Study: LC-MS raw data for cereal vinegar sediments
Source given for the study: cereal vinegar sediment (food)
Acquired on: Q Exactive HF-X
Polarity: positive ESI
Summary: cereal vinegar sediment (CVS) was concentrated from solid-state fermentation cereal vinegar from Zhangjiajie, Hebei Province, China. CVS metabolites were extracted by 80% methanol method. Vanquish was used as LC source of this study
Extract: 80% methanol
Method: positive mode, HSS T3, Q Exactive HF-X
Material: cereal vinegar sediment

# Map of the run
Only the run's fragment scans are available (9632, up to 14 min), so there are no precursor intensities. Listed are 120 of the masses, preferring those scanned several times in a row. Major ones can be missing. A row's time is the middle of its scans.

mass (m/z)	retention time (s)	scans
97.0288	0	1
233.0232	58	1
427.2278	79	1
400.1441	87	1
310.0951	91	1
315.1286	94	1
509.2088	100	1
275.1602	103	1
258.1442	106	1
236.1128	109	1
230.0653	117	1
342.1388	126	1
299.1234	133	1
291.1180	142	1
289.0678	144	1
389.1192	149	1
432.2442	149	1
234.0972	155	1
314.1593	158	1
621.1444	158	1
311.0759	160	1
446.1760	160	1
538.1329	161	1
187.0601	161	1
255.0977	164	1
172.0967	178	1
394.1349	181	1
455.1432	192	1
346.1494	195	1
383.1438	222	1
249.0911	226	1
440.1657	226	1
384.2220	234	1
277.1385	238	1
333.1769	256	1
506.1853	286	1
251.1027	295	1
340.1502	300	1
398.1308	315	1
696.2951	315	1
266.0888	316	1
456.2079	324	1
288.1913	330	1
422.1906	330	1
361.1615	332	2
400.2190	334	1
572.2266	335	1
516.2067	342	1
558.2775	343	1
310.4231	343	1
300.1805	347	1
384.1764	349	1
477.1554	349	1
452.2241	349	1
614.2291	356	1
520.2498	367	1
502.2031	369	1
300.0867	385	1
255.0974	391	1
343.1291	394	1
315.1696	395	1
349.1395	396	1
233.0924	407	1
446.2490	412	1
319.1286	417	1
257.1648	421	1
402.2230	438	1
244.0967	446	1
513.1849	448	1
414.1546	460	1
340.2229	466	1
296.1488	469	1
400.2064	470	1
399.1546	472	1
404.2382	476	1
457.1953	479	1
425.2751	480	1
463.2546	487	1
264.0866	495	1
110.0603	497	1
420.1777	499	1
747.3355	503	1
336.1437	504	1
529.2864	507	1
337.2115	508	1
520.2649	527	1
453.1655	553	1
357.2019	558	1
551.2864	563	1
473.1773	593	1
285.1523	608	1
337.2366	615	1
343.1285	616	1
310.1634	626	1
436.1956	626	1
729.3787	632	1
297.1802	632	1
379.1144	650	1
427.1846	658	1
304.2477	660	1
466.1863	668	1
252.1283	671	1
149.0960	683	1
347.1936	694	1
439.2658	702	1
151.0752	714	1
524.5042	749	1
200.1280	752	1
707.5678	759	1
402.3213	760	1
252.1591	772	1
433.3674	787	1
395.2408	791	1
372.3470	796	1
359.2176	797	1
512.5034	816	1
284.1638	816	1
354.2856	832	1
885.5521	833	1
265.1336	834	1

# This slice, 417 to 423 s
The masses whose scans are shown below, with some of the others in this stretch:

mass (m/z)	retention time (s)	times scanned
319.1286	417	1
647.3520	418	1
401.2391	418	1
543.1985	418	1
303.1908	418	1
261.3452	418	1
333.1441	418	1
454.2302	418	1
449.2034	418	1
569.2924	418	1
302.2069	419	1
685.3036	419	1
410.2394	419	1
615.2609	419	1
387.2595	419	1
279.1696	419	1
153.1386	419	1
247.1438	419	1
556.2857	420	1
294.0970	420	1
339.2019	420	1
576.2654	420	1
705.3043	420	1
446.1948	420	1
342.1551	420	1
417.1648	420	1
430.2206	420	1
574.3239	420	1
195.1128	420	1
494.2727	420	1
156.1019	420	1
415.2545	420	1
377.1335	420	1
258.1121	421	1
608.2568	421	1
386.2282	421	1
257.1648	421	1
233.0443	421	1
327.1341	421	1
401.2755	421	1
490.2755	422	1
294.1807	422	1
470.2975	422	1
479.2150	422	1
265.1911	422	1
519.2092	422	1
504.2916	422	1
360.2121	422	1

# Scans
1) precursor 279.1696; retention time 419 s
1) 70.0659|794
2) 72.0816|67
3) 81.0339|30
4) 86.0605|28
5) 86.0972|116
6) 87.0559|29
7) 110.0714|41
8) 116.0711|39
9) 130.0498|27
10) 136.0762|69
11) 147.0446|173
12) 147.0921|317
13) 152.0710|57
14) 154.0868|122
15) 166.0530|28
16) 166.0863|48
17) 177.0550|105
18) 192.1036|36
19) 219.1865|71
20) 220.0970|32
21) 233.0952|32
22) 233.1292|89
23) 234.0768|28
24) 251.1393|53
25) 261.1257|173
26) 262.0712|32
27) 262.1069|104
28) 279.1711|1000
C15H23N2O3+; most likely C15H22N2O3 as [M+H]+. No structure assigned. A better scan would help confirm this. Estimated probability 0.71.
Fragment ions:
- 279.1711 C15H23N2O3+ (precursor)
- 251.1393 C13H19N2O3+ (C2H4 lost)
- 233.1292 C13H17N2O2+ (C2H6O lost)
- 220.0970 C12H14NO3+ (C3H9N lost)
- 192.1036 C11H14NO2+ (C4H9NO lost)
- 177.0550 C10H9O3+
- 166.0863 C9H12NO2+
- 154.0868 C8H12NO2+
- 152.0710 C8H10NO2+
- 147.0921 C9H11N2+
- 147.0446 C9H7O2+
- 136.0762 C8H10NO+
- 116.0711 C5H10NO2+
- 86.0972 C5H12N+
- 72.0816 C4H10N+
- 70.0659 C4H8N+

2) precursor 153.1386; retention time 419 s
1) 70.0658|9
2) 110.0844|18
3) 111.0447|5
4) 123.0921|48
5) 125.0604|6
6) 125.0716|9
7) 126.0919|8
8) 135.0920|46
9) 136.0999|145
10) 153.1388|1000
Composition C9H17N2+; not identified further.

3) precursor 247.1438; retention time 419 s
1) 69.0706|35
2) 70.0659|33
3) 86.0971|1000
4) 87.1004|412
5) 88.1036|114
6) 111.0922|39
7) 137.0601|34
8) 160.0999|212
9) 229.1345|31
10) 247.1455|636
Tentative composition C14H19N2O2+. Possibly formed in the source. Estimated probability 0.89.
Fragment ions:
- 247.1455 C14H19N2O2+ (precursor)
- 160.0999 C10H12N2+•
- 86.0971 C5H12N+

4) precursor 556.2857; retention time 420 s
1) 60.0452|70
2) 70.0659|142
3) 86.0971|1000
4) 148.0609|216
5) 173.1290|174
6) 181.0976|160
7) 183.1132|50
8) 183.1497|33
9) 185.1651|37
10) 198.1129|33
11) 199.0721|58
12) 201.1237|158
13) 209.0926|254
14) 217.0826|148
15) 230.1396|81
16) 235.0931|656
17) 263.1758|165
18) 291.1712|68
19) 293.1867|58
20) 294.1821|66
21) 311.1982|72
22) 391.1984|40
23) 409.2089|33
Low-mass fragments fit 173.1290 C8H17N2O2+, 148.0609 C5H10NO4+, 86.0971 C5H12N+, 70.0659 C4H8N+. Formula candidates: C26H42N3O10+ 0.10. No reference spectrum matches.

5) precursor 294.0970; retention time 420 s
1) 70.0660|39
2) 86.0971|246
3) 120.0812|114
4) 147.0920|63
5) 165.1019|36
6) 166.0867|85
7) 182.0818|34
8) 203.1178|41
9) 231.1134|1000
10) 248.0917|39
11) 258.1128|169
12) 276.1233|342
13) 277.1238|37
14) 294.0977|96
Tentative composition C14H16NO6+. Another ion of the same compound would help confirm this. Some main peaks are unassigned, so the spectrum may be mixed.

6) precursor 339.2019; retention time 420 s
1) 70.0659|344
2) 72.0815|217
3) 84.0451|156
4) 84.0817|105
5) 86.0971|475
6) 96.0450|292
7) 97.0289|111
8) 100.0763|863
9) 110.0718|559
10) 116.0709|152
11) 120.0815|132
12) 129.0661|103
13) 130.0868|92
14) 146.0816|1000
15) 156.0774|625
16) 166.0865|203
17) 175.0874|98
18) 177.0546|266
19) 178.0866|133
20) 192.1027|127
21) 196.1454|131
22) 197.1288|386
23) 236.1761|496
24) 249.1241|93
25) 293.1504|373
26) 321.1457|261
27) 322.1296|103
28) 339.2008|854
Low-mass fragments fit 156.0774 C6H10N3O2+, 146.0816 C6H12NO3+, 130.0868 C6H12NO2+, 129.0661 C5H9N2O2+, 120.0815 C8H10N+, 116.0709 C5H10NO2+, 110.0718 C5H8N3+, 100.0763 C5H10NO+, 97.0289 C5H5O2+, 96.0450 C5H6NO+, 86.0971 C5H12N+, 84.0817 C5H10N+, 84.0451 C4H6NO+, 72.0815 C4H10N+, 70.0659 C4H8N+. Formula candidates: C16H27N4O4+ 0.10. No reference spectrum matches.

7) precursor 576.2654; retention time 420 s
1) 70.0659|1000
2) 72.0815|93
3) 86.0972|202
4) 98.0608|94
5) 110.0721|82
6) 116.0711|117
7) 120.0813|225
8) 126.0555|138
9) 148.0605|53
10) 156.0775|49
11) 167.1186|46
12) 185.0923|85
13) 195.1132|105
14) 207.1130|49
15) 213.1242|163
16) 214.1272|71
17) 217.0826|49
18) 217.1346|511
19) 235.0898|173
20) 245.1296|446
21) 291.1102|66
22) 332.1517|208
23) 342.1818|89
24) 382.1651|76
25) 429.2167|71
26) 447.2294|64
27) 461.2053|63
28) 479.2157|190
C27H38N5O9+; most likely C27H37N5O9 as [M+H]+. No structure assigned. Estimated probability 1.00. Likely class: Polypeptides.
Fragment ions:
- 479.2157 C22H31N4O8+ (C5H7NO lost)
- 461.2053 C22H29N4O7+
- 342.1818 C19H24N3O3+
- 332.1517 C18H22NO5+
- 291.1102 C13H15N4O4+
- 245.1296 C14H17N2O2+
- 217.1346 C13H17N2O+
- 217.0826 C8H13N2O5+
- 213.1242 C10H17N2O3+
- 207.1130 C11H15N2O2+
- 195.1132 C10H15N2O2+
- 185.0923 C8H13N2O3+
- 167.1186 C9H15N2O+
- 156.0775 C6H10N3O2+
- 148.0605 C5H10NO4+
- 126.0555 C6H8NO2+
- 120.0813 C8H10N+
- 116.0711 C5H10NO2+
- 110.0721 C5H8N3+
- 98.0608 C5H8NO+
- 86.0972 C5H12N+
- 72.0815 C4H10N+
- 70.0659 C4H8N+

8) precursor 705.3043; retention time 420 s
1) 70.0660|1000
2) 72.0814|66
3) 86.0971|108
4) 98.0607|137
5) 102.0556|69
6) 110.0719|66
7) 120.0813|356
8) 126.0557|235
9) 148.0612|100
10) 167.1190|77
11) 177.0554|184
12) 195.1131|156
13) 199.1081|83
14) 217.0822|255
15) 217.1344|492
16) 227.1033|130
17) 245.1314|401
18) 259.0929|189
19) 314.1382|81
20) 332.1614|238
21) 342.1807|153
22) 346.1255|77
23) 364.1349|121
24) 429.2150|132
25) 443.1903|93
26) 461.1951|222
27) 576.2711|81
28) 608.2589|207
C36H42FN6O8+ fits the precursor's mass; [M+H]+ of C36H41FN6O8. Structure not assigned.
Fragment ions:
- 608.2589 C34H33FN6O4+•
- 342.1807 C11H25FN5O6+
- 332.1614 C17H22N3O4+
- 314.1382 C10H21FN3O7+
- 245.1314 C11H18FN2O3+
- 227.1033 C10H15N2O4+
- 217.1344 C13H17N2O+
- 217.0822 C8H13N2O5+
- 199.1081 C9H15N2O3+
- 195.1131 C10H15N2O2+
- 177.0554 C10H9O3+
- 148.0612 C5H10NO4+
- 120.0813 C8H10N+
- 110.0719 C5H8N3+
- 102.0556 C4H8NO2+
- 98.0607 C5H8NO+
- 86.0971 C5H12N+
- 72.0814 C4H10N+
- 70.0660 C4H8N+

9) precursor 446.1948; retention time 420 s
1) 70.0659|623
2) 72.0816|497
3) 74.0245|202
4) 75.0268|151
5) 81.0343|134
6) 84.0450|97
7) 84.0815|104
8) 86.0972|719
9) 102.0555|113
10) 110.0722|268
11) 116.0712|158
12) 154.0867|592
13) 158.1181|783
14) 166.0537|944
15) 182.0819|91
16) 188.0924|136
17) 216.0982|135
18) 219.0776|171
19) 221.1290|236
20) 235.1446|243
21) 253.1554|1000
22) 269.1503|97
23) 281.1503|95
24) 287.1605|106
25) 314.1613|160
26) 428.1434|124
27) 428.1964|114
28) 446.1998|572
Low-mass fragments fit 158.1181 C8H16NO2+, 154.0867 C8H12NO2+, 116.0712 C5H10NO2+, 110.0722 C5H8N3+, 102.0555 C4H8NO2+, 86.0972 C5H12N+, 84.0815 C5H10N+, 84.0450 C4H6NO+, 81.0343 C5H5O+, 74.0245 C2H4NO2+, 72.0816 C4H10N+, 70.0659 C4H8N+. Formula candidates: C19H32N3O7S+ 0.35. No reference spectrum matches.

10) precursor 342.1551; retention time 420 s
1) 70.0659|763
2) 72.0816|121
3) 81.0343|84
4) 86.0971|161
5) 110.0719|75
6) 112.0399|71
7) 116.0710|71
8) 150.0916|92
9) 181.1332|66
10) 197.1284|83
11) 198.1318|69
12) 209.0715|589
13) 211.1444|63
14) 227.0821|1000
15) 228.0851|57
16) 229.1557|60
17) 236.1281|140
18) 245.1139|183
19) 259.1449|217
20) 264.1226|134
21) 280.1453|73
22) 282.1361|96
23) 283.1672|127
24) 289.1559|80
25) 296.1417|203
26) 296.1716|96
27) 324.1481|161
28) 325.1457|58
Tentative composition C16H24NO7+. Another ion of the same compound would help confirm this.

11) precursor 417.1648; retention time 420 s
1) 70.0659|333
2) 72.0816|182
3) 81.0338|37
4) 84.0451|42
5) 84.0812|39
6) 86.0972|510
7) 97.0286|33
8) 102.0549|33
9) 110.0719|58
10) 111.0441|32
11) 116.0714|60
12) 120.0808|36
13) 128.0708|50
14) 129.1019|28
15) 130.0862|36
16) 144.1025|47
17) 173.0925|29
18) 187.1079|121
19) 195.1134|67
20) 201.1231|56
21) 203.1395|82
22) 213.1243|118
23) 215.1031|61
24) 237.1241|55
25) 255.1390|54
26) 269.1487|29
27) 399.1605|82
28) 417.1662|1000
Low-mass fragments fit 173.0925 C7H13N2O3+, 144.1025 C7H14NO2+, 128.0708 C6H10NO2+, 116.0714 C5H10NO2+, 111.0441 C6H7O2+, 110.0719 C5H8N3+, 97.0286 C5H5O2+, 86.0972 C5H12N+, 84.0812 C5H10N+, 84.0451 C4H6NO+, 81.0338 C5H5O+, 72.0816 C4H10N+, 70.0659 C4H8N+. Formula: undetermined. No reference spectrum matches.

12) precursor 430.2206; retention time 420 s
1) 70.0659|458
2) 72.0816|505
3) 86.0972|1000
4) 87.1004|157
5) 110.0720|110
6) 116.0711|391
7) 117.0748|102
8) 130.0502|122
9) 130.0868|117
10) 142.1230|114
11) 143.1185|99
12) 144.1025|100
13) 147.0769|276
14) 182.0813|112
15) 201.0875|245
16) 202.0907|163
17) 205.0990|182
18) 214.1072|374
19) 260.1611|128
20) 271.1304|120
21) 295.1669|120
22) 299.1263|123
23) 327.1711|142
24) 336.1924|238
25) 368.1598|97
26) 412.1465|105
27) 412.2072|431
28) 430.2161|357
Low-mass fragments fit 147.0769 C5H11N2O3+, 144.1025 C7H14NO2+, 143.1185 C7H15N2O+, 142.1230 C8H16NO+, 130.0868 C6H12NO2+, 130.0502 C5H8NO3+, 116.0711 C5H10NO2+, 110.0720 C5H8N3+, 86.0972 C5H12N+, 72.0816 C4H10N+, 70.0659 C4H8N+. Formula: undetermined. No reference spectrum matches.

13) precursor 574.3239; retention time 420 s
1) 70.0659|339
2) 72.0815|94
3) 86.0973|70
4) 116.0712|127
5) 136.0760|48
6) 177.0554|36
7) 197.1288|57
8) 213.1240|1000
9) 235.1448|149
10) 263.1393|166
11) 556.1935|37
C29H44N5O7+; most likely C29H43N5O7 as [M+H]+. No structure assigned. Estimated probability 0.95. Likely class: Polypeptides.
Fragment ions:
- 263.1393 C14H19N2O3+
- 235.1448 C13H19N2O2+
- 213.1240 C10H17N2O3+
- 197.1288 C10H17N2O2+
- 136.0760 C8H10NO+
- 116.0712 C5H10NO2+
- 86.0973 C5H12N+
- 72.0815 C4H10N+
- 70.0659 C4H8N+

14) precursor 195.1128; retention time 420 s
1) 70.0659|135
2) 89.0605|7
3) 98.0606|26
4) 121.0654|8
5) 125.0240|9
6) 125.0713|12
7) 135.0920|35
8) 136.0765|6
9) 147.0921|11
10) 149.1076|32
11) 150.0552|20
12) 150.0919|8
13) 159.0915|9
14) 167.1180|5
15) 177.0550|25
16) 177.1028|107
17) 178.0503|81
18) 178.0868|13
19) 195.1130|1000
Composition C10H15N2O2+; not identified further. Estimated probability 0.99.
Fragment ions:
- 195.1130 C10H15N2O2+ (precursor)
- 178.0868 C10H12NO2+ (NH3 lost)
- 177.1028 C10H13N2O+ (H2O lost)
- 159.0915 C10H11N2+ (2 H2O lost)
- 150.0919 C9H12NO+ (CH3NO lost)
- 150.0552 C8H8NO2+ (C2H7N lost)
- 149.1076 C9H13N2+ (CH2O2 lost)
- 147.0921 C9H11N2+ (CH4O2 lost)
- 136.0765 C8H10NO+ (C2H5NO lost)
- 135.0920 C8H11N2+ (C2H4O2 lost)
- 125.0713 C6H9N2O+ (C4H6O lost)
- 121.0654 C8H9O+ (C2H6N2O lost)
- 98.0606 C5H8NO+ (C5H7NO lost)
- 70.0659 C4H8N+
Ranked candidates for C10H14N2O2 [M+H]+:
- O=C1C2CCCN2C(=O)C2CCCN12 (28%)
- Laccarin, CC(O)=C1C(O)=NC2C1=NCCC2C (6%)
- none of these (66%)

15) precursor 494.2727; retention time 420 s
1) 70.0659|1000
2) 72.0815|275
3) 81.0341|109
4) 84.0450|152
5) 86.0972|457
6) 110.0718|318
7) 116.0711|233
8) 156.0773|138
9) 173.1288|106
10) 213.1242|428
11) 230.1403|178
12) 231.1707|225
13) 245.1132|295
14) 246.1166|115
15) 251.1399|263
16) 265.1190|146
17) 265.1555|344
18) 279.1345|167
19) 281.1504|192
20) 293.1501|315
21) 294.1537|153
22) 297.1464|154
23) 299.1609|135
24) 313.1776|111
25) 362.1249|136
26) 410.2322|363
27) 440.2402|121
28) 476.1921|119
Low-mass fragments fit 156.0773 C6H10N3O2+, 116.0711 C5H10NO2+, 110.0718 C5H8N3+, 86.0972 C5H12N+, 84.0450 C4H6NO+, 81.0341 C5H5O+, 72.0815 C4H10N+, 70.0659 C4H8N+. Formula: undetermined. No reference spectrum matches.

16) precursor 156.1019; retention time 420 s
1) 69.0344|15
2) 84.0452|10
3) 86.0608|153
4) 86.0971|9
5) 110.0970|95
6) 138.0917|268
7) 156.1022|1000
C8H14NO2+; most likely C8H13NO2 as [M+H]+. No structure assigned. Estimated probability 0.81.
Fragment ions:
- 156.1022 C8H14NO2+ (precursor)
- 138.0917 C8H12NO+ (H2O lost)
- 110.0970 C7H12N+ (CH2O2 lost)
- 86.0608 C4H8NO+ (C4H6O lost)
- 69.0344 C4H5O+ (C4H9NO lost)

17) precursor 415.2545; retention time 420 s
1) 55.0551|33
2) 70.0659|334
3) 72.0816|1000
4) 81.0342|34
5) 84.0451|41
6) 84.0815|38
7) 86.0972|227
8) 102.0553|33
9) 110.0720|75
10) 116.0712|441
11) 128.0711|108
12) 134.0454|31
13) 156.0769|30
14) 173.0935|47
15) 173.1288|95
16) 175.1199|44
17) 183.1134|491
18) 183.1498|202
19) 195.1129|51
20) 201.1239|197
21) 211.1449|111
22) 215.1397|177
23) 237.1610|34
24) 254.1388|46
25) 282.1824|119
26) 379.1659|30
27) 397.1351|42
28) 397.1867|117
C19H35N4O6+; most likely C19H34N4O6 as [M+H]+. No structure assigned. Estimated probability 0.94. Likely class: Polypeptides.
Fragment ions:
- 282.1824 C14H24N3O3+
- 215.1397 C10H19N2O3+
- 211.1449 C11H19N2O2+
- 201.1239 C9H17N2O3+
- 195.1129 C10H15N2O2+
- 183.1498 C10H19N2O+
- 183.1134 C9H15N2O2+
- 175.1199 C6H15N4O2+
- 173.1288 C8H17N2O2+
- 173.0935 C7H13N2O3+
- 128.0711 C6H10NO2+
- 116.0712 C5H10NO2+
- 110.0720 C5H8N3+
- 86.0972 C5H12N+
- 84.0451 C4H6NO+
- 72.0816 C4H10N+
- 70.0659 C4H8N+
Ranked candidates for C19H34N4O6 [M+H]+:
- CCC(C)C(N)C(=O)NC(CO)C(=O)NC(C(=O)N1CCCC1C(=O)O)C(C)C (in silico) (16%)
- none of these (84%)

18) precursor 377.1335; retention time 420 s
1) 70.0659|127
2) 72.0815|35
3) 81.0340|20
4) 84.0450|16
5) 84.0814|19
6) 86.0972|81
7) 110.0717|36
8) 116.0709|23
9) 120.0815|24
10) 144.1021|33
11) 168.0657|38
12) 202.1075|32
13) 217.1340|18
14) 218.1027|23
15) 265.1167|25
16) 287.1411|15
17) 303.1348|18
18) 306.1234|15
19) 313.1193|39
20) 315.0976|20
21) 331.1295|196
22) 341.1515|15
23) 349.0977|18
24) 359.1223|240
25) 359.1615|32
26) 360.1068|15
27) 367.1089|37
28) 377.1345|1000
Precursor loses CH2O2 to 331.1295, CH2O2 + H2O to 313.1193. Low-mass fragments fit 144.1021 C7H14NO2+, 120.0815 C8H10N+, 116.0709 C5H10NO2+, 110.0717 C5H8N3+, 86.0972 C5H12N+, 84.0814 C5H10N+, 84.0450 C4H6NO+, 81.0340 C5H5O+, 72.0815 C4H10N+, 70.0659 C4H8N+. Formula: undetermined. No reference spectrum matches.

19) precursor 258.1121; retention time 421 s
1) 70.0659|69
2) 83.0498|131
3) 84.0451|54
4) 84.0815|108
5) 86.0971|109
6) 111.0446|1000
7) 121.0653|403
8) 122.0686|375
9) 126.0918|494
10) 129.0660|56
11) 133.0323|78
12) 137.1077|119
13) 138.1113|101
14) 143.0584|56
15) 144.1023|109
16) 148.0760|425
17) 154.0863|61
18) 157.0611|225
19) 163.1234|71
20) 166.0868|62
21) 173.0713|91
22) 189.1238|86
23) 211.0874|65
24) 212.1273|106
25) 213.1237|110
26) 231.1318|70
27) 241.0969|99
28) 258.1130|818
Composition C15H16NO3+; not identified further. A better scan would help confirm this. Estimated probability 0.95.
Fragment ions:
- 258.1130 C15H16NO3+ (precursor)
- 166.0868 C9H12NO2+ (C6H4O lost)
- 154.0863 C8H12NO2+
- 148.0760 C9H10NO+
- 126.0918 C7H12NO+
- 121.0653 C8H9O+
- 111.0446 C6H7O2+
- 84.0815 C5H10N+
- 84.0451 C4H6NO+
- 83.0498 C5H7O+
- 70.0659 C4H8N+

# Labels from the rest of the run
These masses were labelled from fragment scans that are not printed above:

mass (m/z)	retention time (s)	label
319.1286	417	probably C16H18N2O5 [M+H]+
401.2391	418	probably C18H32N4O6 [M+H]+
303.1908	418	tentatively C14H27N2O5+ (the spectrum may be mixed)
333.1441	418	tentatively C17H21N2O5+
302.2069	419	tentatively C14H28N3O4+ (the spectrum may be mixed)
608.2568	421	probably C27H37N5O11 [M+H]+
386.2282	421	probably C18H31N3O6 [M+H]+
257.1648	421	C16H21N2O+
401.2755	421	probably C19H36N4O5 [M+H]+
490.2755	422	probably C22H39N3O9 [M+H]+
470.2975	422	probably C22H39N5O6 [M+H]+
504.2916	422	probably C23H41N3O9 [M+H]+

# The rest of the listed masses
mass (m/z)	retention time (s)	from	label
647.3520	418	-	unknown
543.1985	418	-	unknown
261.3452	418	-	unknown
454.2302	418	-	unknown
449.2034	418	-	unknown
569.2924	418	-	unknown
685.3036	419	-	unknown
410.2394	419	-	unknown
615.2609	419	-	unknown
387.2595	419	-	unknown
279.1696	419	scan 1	probably C15H22N2O3 [M+H]+
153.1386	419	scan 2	probably C9H17N2+
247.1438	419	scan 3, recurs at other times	tentatively C14H19N2O2+ (perhaps background, or a peak's tail)
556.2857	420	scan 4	unknown
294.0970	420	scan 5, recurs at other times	tentatively C14H16NO6+ (the spectrum may be mixed) (perhaps background, or a peak's tail)
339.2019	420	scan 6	unknown
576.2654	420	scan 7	probably C27H37N5O9 [M+H]+
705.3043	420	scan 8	probably C36H41FN6O8 [M+H]+
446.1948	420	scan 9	unknown
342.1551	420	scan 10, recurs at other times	tentatively C16H24NO7+ (perhaps background, or a peak's tail)
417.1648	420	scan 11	unknown
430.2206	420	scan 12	unknown
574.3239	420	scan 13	probably C29H43N5O7 [M+H]+
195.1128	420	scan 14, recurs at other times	C10H15N2O2+ (perhaps background, or a peak's tail)
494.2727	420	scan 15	unknown
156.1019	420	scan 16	probably C8H13NO2 [M+H]+
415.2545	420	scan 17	probably C19H34N4O6 [M+H]+
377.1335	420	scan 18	unknown
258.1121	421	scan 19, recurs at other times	probably C15H16NO3+ (perhaps background, or a peak's tail)
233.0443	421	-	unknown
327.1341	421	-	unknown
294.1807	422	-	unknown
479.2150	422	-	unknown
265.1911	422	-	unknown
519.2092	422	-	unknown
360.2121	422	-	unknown